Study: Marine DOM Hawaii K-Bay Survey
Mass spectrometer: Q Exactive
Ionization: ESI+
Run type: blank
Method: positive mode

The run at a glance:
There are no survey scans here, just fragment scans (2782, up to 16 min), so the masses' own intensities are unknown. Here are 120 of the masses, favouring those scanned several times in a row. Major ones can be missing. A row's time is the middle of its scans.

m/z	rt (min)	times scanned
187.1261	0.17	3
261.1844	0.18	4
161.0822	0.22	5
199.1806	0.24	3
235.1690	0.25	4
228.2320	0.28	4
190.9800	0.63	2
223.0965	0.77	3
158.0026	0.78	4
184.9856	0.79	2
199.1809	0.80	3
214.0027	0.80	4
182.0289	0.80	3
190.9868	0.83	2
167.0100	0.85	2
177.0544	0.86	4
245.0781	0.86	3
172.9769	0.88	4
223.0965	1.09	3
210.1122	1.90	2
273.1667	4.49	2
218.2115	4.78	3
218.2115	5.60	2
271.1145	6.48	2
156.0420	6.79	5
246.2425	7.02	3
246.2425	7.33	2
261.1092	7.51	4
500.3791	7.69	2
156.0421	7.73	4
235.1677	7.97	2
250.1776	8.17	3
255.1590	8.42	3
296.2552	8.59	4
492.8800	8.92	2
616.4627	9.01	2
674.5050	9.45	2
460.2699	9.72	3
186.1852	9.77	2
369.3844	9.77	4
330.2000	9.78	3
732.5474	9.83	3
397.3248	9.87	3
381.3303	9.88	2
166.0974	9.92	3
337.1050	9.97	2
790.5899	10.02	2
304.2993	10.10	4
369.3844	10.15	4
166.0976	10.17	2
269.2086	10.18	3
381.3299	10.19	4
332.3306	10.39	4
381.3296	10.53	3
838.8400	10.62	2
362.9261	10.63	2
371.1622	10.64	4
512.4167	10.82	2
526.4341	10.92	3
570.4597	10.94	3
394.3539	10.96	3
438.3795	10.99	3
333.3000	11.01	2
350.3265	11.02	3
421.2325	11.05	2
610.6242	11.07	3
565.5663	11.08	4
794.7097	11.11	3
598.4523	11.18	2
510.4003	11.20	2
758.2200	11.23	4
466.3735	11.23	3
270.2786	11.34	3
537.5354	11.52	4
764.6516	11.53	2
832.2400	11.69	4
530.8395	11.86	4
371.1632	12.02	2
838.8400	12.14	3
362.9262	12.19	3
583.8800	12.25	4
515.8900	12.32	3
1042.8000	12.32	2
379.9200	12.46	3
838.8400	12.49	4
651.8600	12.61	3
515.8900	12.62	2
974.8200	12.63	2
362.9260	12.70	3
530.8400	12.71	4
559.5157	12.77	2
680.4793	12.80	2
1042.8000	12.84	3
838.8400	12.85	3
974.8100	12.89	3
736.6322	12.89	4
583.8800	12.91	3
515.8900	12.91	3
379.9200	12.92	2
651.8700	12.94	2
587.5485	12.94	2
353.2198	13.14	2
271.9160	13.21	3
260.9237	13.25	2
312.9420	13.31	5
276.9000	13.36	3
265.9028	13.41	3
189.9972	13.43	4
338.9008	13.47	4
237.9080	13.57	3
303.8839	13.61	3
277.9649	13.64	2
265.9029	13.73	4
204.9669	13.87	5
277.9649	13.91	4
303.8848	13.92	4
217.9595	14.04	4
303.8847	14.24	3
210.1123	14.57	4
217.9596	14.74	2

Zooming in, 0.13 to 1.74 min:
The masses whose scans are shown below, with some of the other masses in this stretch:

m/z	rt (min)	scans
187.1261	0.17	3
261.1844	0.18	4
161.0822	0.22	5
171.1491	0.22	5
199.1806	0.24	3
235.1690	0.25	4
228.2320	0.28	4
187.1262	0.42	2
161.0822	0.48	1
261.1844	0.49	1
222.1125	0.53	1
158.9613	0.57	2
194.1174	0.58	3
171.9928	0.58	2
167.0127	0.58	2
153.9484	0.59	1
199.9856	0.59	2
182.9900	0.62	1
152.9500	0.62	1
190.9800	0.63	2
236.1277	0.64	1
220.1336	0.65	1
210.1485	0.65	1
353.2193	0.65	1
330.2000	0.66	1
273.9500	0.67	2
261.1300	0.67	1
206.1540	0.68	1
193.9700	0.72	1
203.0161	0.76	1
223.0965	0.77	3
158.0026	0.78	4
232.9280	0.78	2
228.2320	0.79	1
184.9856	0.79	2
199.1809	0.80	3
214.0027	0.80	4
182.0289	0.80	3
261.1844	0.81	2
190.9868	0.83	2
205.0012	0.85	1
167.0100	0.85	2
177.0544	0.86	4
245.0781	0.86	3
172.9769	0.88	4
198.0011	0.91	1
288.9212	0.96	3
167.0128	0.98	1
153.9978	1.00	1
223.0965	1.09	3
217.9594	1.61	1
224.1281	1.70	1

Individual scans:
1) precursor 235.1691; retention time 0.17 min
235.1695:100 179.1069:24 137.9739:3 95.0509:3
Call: C15H23O2+; most likely C15H22O2 as [M+H]+. No structure assigned. (p = 0.87).
Peak formulas, by exact mass: 235.1695: C15H23O2+ precursor; 179.1069: C11H15O2+ (C4H8 lost)

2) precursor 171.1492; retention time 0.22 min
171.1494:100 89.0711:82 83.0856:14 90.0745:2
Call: C9H19N2O+; most likely C9H18N2O as [M+H]+. No structure assigned. (p = 0.88).
Peak formulas, by exact mass: 171.1494: C9H19N2O+ precursor; 89.0711: C3H9N2O+ (C6H10 lost); 83.0856: C6H11+ (C3H8N2O lost)
Chance of each structure for C9H18N2O [M+H]+: 3-Cyclohexyl-1,1-dimethylurea, CN(C)C(=O)NC1CCCCC1 (0.24); 1-Cyclohexyl-3-ethylurea, CCNC(=O)NC1CCCCC1 (0.05); other (0.71)

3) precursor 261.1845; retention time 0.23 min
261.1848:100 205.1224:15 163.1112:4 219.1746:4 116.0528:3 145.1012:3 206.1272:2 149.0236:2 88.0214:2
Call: Composition C17H25O2+; not identified further. A better scan would help confirm this. (p = 0.94).
Peak formulas, by exact mass: 261.1848: C17H25O2+ precursor; 219.1746: C15H23O+ (C2H2O lost); 205.1224: C13H17O2+ (C4H8 lost); 163.1112: C11H15O+ (C6H10O lost); 145.1012: C11H13+
Chance of each structure for C17H24O2 [M+H]+: CC(=O)Oc1c2cc(C(C)(C)C)cc1CCCCC2 (0.16); other (0.84)

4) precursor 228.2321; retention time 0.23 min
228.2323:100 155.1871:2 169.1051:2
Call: Composition C14H30NO+; not identified further. A better scan would help confirm this.

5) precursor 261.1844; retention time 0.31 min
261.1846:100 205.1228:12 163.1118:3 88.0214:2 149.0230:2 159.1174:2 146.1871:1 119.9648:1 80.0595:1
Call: Ion formula probably C17H25O2+. (p = 0.86).
Peak formulas, by exact mass: 261.1846: C17H25O2+ precursor; 205.1228: C13H17O2+ (C4H8 lost); 163.1118: C11H15O+ (C6H10O lost); 159.1174: C12H15+
Chance of each structure for C17H24O2 [M+H]+: CC(C)(C)c1cc(CC(=O)O)c2c(c1)C(C)(C)CC2 (0.20); CC(C)(C)OC(=O)C12C=CC(C1)C1C3CCC(C3)C12 (0.11); 3,6a-diethyl-2,3,5,6,8,9-hexahydro-1H-benzo[f]chromen-7-one, CCC1CCC2=C(CCC3(CC)C(=O)CCC=C23)O1 (0.05); other (0.64)

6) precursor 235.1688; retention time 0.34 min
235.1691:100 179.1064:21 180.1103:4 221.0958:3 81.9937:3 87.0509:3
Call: C15H23O2+; most likely C15H22O2 as [M+H]+. No structure assigned. (p = 0.81).
Peak formulas, by exact mass: 235.1691: C15H23O2+ precursor; 179.1064: C11H15O2+ (C4H8 lost)

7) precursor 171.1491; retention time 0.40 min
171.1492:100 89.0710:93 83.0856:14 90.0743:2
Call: C9H19N2O+; most likely C9H18N2O as [M+H]+. No structure assigned. (p = 0.88).
Peak formulas, by exact mass: 171.1492: C9H19N2O+ precursor; 89.0710: C3H9N2O+ (C6H10 lost); 83.0856: C6H11+ (C3H8N2O lost)
Chance of each structure for C9H18N2O [M+H]+: 3-Cyclohexyl-1,1-dimethylurea, CN(C)C(=O)NC1CCCCC1 (0.24); 1-Cyclohexyl-3-ethylurea, CCNC(=O)NC1CCCCC1 (0.05); other (0.71)

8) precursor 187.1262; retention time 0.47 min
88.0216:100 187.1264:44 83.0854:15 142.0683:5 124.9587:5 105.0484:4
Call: Likely 3-cyclohexyl-1,1-dimethylthiourea, CN(C)C(=S)NC1CCCCC1 (C9H18N2S, [M+H]+). (p = 0.75).
Peak formulas, by exact mass: 187.1264: C9H19N2S+ precursor; 142.0683: C7H12NS+ (C2H7N lost); 105.0484: C3H9N2S+ (C6H10 lost); 88.0216: C3H6NS+ (C6H13N lost); 83.0854: C6H11+ (piece *C1CCCCC1)
Chance of each structure for C9H18N2S [M+H]+: 3-cyclohexyl-1,1-dimethylthiourea, CN(C)C(=S)NC1CCCCC1 (0.75); other (0.25)

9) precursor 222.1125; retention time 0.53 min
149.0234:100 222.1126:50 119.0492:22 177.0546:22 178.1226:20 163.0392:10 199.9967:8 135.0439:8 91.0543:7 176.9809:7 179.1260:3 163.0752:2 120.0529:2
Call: Ion formula probably C12H16NO3+. (p = 0.69).
Peak formulas, by exact mass: 222.1126: C12H16NO3+ precursor; 178.1226: C11H16NO+ (CO2 lost); 177.0546: C10H9O3+ (C2H7N lost); 163.0392: C9H7O3+ (C3H9N lost); 149.0234: C8H5O3+ (C4H11N lost); 135.0439: C8H7O2+ (C4H9NO lost); 119.0492: C8H7O+; 91.0543: C7H7+

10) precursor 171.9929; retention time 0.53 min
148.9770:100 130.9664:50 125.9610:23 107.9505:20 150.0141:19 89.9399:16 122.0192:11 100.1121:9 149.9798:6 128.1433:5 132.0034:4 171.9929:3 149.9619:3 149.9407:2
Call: Reads as inorganic or metal-containing ion. (p = 0.80)

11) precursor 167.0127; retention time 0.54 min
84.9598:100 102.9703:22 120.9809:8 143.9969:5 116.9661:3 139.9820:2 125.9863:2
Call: Reads as inorganic or metal-containing ion. (p = 0.80)

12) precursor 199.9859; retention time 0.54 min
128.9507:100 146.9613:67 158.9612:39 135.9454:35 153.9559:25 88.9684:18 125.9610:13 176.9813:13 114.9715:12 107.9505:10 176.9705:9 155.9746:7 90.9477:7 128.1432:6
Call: Reads as inorganic or metal-containing ion. (p = 0.80)

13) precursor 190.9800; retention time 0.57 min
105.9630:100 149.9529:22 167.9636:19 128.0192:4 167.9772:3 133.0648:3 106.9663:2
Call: Reads as inorganic or metal-containing ion. (p = 0.80)

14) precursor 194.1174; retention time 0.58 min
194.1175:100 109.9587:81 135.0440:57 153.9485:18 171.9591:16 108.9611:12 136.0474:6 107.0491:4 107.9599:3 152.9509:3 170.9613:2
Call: Ion formula probably C11H16NO2+.

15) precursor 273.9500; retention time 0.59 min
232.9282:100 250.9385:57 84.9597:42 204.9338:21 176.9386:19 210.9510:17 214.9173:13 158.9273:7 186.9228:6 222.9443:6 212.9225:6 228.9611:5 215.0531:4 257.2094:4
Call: Reads as inorganic or metal-containing ion. (p = 0.80)

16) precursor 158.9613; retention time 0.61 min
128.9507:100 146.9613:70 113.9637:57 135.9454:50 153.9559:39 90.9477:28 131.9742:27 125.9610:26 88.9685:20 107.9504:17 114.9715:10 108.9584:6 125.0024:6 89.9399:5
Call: Reads as salt cluster ion. (p = 0.80)

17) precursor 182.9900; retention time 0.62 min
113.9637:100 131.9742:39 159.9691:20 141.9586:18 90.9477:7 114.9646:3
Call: Reads as inorganic or metal-containing ion. (p = 0.80)

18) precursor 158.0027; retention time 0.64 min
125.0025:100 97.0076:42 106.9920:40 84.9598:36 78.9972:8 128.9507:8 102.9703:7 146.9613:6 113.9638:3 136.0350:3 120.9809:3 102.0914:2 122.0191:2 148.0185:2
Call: Likely calcium adduct ion: CaC6H4N3+. (p = 0.67)

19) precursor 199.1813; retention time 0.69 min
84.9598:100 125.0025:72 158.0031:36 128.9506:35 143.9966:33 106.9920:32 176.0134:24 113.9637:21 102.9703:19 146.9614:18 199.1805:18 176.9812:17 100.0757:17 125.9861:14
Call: Ion formula probably C11H23N2O+. This spectrum alone may not be enough to confirm it. Some main peaks are unassigned, so the spectrum may be mixed.

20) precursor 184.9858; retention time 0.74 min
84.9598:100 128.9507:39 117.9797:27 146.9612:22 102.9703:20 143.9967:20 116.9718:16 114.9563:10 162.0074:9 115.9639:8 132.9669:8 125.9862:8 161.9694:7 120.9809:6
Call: Reads as inorganic or metal-containing ion. (p = 0.80)

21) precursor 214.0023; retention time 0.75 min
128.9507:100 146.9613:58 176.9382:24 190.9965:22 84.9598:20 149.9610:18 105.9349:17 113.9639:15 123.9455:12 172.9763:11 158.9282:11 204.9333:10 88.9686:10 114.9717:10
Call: Reads as inorganic or metal-containing ion. (p = 0.80)

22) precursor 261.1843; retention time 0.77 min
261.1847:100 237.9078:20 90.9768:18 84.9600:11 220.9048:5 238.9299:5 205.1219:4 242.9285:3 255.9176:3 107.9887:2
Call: Reads as inorganic or metal-containing ion. (p = 0.80)

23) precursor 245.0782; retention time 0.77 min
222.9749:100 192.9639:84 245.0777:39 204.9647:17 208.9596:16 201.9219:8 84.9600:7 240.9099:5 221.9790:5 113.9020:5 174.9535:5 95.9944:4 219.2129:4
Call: Composition C12H14NaO4+; not identified further. This ion alone may not settle the call. Some main peaks are unassigned, so the spectrum may be mixed.

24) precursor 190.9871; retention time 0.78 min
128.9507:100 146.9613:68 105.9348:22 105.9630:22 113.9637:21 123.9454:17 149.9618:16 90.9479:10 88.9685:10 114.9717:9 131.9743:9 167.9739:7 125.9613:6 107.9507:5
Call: Reads as inorganic or metal-containing ion. (p = 0.80)

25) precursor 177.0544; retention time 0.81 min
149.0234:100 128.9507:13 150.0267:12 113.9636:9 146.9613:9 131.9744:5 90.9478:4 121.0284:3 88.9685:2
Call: Ion formula probably C10H9O3+. May be an in-source fragment. (p = 0.80).
Peak formulas, by exact mass: 149.0234: C8H5O3+ (C2H4 lost)

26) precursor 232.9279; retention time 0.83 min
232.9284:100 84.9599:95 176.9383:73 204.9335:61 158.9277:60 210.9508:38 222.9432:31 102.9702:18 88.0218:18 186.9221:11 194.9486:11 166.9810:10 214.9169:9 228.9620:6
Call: Reads as inorganic or metal-containing ion. (p = 0.80)

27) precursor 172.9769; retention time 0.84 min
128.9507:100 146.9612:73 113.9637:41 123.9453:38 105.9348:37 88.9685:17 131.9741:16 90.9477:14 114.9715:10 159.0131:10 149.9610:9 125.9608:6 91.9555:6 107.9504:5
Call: Reads as inorganic or metal-containing ion. (p = 0.80)

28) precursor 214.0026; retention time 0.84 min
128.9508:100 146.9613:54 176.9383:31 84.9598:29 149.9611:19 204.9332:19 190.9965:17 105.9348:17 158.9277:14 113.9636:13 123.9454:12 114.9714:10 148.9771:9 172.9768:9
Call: Reads as inorganic or metal-containing ion. (p = 0.80)

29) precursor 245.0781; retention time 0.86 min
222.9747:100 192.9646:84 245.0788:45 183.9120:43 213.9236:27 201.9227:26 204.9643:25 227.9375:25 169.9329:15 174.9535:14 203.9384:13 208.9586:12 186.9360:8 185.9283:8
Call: Composition C12H14NaO4+; not identified further. This ion alone may not settle the call. Some main peaks are unassigned, so the spectrum may be mixed.

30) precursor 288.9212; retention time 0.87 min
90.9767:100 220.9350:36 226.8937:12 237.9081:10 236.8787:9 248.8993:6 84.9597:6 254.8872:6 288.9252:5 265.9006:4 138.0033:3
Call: Reads as inorganic or metal-containing ion. (p = 0.80)

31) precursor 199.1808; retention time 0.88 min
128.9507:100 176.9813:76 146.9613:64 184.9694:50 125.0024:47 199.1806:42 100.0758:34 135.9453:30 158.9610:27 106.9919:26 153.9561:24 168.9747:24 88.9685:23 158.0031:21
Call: Ion formula probably C11H23N2O+. This spectrum alone may not be enough to confirm it. Some main peaks are unassigned, so the spectrum may be mixed.

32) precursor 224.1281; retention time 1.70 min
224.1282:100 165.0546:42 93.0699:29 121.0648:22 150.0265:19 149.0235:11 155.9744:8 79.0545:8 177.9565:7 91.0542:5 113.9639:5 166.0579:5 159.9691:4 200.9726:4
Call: Ion formula probably C12H18NO3+. (p = 0.55).
Peak formulas, by exact mass: 224.1282: C12H18NO3+ precursor; 165.0546: C9H9O3+ (C3H9N lost); 121.0648: C8H9O+; 93.0699: C7H9+; 91.0542: C7H7+; 79.0545: C6H7+

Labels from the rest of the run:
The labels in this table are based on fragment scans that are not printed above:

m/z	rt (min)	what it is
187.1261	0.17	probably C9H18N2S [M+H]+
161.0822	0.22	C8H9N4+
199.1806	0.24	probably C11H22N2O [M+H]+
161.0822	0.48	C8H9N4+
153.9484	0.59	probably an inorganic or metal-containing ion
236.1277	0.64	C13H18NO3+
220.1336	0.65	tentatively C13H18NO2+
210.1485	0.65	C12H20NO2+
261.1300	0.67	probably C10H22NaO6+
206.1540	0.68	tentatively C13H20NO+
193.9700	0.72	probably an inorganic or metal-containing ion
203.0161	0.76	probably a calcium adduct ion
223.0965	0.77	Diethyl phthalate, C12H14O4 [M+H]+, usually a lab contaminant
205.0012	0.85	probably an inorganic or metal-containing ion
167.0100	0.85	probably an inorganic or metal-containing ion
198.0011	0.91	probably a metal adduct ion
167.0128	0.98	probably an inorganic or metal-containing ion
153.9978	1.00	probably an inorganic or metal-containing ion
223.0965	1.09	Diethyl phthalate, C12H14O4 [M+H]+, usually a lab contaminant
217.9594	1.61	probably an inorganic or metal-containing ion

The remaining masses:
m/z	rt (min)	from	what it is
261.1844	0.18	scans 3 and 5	probably C17H25O2+
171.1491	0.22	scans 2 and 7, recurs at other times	probably C9H18N2O [M+H]+ (perhaps background, or a peak's tail)
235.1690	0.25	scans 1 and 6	probably C15H22O2 [M+H]+
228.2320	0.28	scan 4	probably C14H30NO+
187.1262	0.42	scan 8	likely 3-cyclohexyl-1,1-dimethylthiourea, C9H18N2S [M+H]+
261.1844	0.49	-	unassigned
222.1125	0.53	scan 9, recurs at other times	tentatively C12H16NO3+ (perhaps background, or a peak's tail)
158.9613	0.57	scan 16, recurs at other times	probably a salt cluster ion (perhaps background, or a peak's tail)
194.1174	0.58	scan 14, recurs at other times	tentatively C11H16NO2+ (perhaps background, or a peak's tail)
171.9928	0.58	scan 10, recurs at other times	probably an inorganic or metal-containing ion (perhaps background, or a peak's tail)
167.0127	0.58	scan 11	probably an inorganic or metal-containing ion
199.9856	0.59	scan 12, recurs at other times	probably an inorganic or metal-containing ion (perhaps background, or a peak's tail)
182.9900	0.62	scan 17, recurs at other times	probably an inorganic or metal-containing ion (perhaps background, or a peak's tail)
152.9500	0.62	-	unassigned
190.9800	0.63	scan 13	probably an inorganic or metal-containing ion
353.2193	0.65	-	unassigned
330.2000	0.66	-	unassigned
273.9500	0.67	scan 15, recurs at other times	probably an inorganic or metal-containing ion (perhaps background, or a peak's tail)
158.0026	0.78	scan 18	probably a calcium adduct ion
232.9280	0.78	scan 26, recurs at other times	probably an inorganic or metal-containing ion (perhaps background, or a peak's tail)
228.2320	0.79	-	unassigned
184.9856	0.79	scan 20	probably an inorganic or metal-containing ion
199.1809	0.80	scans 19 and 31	tentatively C11H23N2O+ (the spectrum may be mixed)
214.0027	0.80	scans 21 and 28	probably an inorganic or metal-containing ion
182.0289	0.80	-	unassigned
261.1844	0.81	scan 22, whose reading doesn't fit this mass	unassigned
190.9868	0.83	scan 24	probably an inorganic or metal-containing ion
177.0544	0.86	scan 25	tentatively C10H9O3+
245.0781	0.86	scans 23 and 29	probably C12H14NaO4+ (the spectrum may be mixed)
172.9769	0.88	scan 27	probably an inorganic or metal-containing ion
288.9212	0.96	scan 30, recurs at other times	probably an inorganic or metal-containing ion (perhaps background, or a peak's tail)
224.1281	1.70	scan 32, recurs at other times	tentatively C12H18NO3+ (perhaps background, or a peak's tail)